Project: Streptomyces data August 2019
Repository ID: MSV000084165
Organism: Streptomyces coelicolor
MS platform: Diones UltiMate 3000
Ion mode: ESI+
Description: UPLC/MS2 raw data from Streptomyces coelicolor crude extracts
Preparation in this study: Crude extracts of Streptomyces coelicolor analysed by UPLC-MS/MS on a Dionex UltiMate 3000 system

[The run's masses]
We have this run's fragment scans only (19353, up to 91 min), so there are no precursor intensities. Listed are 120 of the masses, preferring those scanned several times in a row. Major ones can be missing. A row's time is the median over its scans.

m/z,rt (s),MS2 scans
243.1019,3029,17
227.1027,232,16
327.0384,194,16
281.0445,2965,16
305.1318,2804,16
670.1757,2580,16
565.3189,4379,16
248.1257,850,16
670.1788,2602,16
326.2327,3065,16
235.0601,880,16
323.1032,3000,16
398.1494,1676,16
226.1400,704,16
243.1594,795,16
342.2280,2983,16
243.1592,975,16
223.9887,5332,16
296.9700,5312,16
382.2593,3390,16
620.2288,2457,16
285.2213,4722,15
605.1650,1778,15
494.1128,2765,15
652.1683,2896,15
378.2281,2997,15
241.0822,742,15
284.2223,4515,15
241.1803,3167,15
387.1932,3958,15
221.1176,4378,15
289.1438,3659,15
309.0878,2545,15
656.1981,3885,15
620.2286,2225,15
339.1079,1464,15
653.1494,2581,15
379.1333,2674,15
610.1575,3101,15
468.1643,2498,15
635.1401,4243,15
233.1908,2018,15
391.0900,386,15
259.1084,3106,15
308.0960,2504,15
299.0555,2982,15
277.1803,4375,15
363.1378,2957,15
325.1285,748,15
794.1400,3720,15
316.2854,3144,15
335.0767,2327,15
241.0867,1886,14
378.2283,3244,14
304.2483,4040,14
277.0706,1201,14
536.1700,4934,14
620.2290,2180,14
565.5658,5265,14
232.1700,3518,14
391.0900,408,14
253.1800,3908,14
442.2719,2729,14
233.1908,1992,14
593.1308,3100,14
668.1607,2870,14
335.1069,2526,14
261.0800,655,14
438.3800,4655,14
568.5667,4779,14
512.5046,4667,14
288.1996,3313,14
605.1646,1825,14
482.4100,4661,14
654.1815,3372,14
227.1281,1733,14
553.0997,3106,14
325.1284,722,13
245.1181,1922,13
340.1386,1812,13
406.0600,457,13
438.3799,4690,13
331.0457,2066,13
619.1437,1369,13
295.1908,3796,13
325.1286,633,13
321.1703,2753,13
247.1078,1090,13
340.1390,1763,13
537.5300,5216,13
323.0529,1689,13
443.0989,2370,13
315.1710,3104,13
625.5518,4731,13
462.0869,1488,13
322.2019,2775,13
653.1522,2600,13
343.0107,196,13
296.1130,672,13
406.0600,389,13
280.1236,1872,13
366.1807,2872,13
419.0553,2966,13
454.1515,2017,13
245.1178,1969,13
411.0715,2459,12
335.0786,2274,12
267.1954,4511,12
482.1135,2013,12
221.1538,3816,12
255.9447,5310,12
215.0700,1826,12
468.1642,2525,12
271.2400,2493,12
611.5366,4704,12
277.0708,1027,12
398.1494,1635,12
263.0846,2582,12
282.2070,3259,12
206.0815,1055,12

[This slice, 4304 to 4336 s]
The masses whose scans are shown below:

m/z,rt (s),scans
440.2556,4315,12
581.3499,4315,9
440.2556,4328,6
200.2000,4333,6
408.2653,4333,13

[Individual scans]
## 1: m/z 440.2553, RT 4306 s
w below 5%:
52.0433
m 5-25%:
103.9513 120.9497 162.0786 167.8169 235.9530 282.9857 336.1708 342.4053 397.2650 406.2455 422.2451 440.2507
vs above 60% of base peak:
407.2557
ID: Precursor loses H2O to 422.2451. Ranked ion formulas (unconfirmed): C25H34N3O4+, score 0.36.

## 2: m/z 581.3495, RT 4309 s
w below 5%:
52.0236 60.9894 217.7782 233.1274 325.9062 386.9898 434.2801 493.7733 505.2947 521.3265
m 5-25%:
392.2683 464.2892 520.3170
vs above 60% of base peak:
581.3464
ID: Precursor loses C2H4O2 to 521.3265. Ranked ion formulas (unconfirmed): C35H49O7+, score 0.14.

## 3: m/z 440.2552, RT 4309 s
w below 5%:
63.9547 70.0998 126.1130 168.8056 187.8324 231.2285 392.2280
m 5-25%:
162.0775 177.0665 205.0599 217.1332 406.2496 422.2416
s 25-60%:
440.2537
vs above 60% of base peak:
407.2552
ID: Ranked ion formulas (unconfirmed): C25H34N3O4+, score 0.68. The first would be C25H33N3O4 as [M+H]+. Assuming C25H34N3O4+: assigned ions: 422.2416 C25H32N3O3+, 217.1332 C13H17N2O+, 205.0599 C10H9N2O3+, 177.0665 C9H9N2O2+.

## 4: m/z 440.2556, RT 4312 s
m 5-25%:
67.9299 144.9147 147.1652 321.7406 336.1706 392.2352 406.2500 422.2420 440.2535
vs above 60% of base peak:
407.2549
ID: Ranked ion formulas (unconfirmed): C25H34N3O4+, score 0.37.

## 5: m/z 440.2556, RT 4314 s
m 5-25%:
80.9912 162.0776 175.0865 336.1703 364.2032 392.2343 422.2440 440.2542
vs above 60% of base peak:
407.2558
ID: Assigned product ions: 336.1703 C20H22N3O2+, 175.0865 C10H11N2O+. Tentative composition C25H34N3O4+.

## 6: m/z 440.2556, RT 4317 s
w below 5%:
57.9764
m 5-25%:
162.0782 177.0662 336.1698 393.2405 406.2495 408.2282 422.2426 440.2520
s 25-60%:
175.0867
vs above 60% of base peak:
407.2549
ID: Precursor loses H2O to 422.2426. Ranked ion formulas (unconfirmed): C25H34N3O4+, score 0.41.

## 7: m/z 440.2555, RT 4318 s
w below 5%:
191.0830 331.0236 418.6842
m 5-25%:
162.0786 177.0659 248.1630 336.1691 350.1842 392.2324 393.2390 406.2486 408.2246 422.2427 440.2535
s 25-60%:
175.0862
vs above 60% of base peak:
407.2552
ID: Precursor loses H2O to 422.2427. Ranked ion formulas (unconfirmed): C25H34N3O4+, score 0.57. The first would be C25H33N3O4 as [M+H]+. Assuming C25H34N3O4+: peaks explained: 422.2427 C25H32N3O3+, 336.1691 C20H22N3O2+, 177.0659 C9H9N2O2+, 175.0862 C10H11N2O+.

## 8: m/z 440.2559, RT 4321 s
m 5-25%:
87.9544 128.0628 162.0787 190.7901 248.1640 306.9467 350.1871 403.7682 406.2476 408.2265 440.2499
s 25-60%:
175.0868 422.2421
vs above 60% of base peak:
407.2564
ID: Tentative composition C25H34N3O4+.

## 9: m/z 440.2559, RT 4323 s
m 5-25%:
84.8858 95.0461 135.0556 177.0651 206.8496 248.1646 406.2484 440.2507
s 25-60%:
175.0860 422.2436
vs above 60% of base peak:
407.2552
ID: Precursor loses H2O to 422.2436. Fragment formulas: 422.2436 C25H32N3O3+, 248.1646 C15H22NO2+, 175.0860 C10H11N2O+. Tentative composition C25H34N3O4+.

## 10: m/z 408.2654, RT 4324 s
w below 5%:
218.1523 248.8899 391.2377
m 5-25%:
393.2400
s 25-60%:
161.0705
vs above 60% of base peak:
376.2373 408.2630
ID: Precursor loses CH4O to 376.2373. Likely formula C25H33N3O2 ([M+H]+, ion C25H34N3O2+). A better scan would help confirm this. Estimated probability 0.71.
Ranked candidates for C25H33N3O2 [M+H]+: 27% Premarineosin A, COC1=CC(c2ccc[nH]2)=NC12OC(C)CC1CCCCCCCc3ccc([nH]3)C12; 5% COC1=CC(c2ccc[nH]2)=NC1=Cc1ccc(CCCCCCCCCC(C)=O)[nH]1; 68% none of these

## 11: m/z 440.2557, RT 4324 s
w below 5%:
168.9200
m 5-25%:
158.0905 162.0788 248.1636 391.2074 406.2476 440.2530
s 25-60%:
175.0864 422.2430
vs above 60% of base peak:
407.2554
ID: Precursor loses H2O to 422.2430. Fragment formulas: 422.2430 C25H32N3O3+, 248.1636 C15H22NO2+, 175.0864 C10H11N2O+. Tentative composition C25H34N3O4+.

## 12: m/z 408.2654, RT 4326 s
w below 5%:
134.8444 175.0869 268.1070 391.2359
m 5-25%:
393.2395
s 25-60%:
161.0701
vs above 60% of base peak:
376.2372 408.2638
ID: Precursor loses CH4O to 376.2372. Likely formula C25H33N3O2 ([M+H]+, ion C25H34N3O2+). A better scan would help confirm this. Estimated probability 0.70.
Ranked candidates for C25H33N3O2 [M+H]+: 27% Premarineosin A, COC1=CC(c2ccc[nH]2)=NC12OC(C)CC1CCCCCCCc3ccc([nH]3)C12; 5% COC1=CC(c2ccc[nH]2)=NC1=Cc1ccc(CCCCCCCCCC(C)=O)[nH]1; 68% none of these

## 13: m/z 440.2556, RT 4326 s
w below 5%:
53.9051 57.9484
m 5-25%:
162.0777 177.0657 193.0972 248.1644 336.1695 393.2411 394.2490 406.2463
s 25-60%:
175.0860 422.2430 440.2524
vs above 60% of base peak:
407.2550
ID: Precursor loses H2O to 422.2430. Ranked ion formulas (unconfirmed): C25H34N3O4+, score 0.75. The first would be C25H33N3O4 as [M+H]+. Assuming C25H34N3O4+: fragments: 422.2430 C25H32N3O3+, 248.1644 C15H22NO2+, 175.0860 C10H11N2O+.

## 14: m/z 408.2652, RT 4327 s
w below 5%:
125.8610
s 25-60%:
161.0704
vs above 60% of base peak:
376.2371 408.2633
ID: Precursor loses CH4O to 376.2371. Likely formula C25H33N3O2 ([M+H]+, ion C25H34N3O2+). A better scan would help confirm this. Estimated probability 0.71.
Ranked candidates for C25H33N3O2 [M+H]+: 27% Premarineosin A, COC1=CC(c2ccc[nH]2)=NC12OC(C)CC1CCCCCCCc3ccc([nH]3)C12; 5% COC1=CC(c2ccc[nH]2)=NC1=Cc1ccc(CCCCCCCCCC(C)=O)[nH]1; 68% none of these

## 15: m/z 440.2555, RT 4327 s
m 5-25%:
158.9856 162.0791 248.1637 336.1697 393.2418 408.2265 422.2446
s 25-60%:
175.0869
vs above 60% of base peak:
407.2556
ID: Precursor loses H2O to 422.2446. Peaks explained: 422.2446 C25H32N3O3+, 408.2265 C24H30N3O3+, 336.1697 C20H22N3O2+, 175.0869 C10H11N2O+. Tentative composition C25H34N3O4+.

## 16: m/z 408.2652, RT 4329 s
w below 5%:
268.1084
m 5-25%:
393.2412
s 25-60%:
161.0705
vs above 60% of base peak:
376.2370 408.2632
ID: Precursor loses CH4O to 376.2370. Likely formula C25H33N3O2 ([M+H]+, ion C25H34N3O2+). A better scan would help confirm this. Estimated probability 0.71.
Ranked candidates for C25H33N3O2 [M+H]+: 27% Premarineosin A, COC1=CC(c2ccc[nH]2)=NC12OC(C)CC1CCCCCCCc3ccc([nH]3)C12; 5% COC1=CC(c2ccc[nH]2)=NC1=Cc1ccc(CCCCCCCCCC(C)=O)[nH]1; 68% none of these

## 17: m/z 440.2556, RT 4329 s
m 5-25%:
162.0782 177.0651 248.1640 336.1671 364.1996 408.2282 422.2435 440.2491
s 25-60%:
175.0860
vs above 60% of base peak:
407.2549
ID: Precursor loses H2O to 422.2435. Fragments: 422.2435 C25H32N3O3+, 408.2282 C24H30N3O3+, 364.1996 C22H26N3O2+, 248.1640 C15H22NO2+, 177.0651 C9H9N2O2+, 175.0860 C10H11N2O+. Tentative composition C25H34N3O4+.

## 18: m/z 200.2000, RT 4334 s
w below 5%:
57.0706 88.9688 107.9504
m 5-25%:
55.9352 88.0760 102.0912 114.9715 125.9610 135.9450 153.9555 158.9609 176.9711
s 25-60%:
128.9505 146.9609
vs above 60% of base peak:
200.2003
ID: Assigned product ions: 102.0912 C5H12NO+, 88.0760 C4H10NO+, 57.0706 C4H9+. Likely formula C12H25NO ([M+H]+, ion C12H26NO+). Some main peaks are unassigned, so the spectrum may be mixed.

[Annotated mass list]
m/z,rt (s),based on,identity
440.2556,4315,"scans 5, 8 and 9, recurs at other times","tentatively C25H34N3O4+ (perhaps background, or a peak's tail)"
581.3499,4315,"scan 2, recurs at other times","no label (perhaps background, or a peak's tail)"
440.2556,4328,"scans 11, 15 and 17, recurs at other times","tentatively C25H34N3O4+ (perhaps background, or a peak's tail)"
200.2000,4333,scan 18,probably C12H25NO [M+H]+ (the spectrum may be mixed)
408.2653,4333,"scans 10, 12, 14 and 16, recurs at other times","probably C25H33N3O2 [M+H]+ (perhaps background, or a peak's tail)"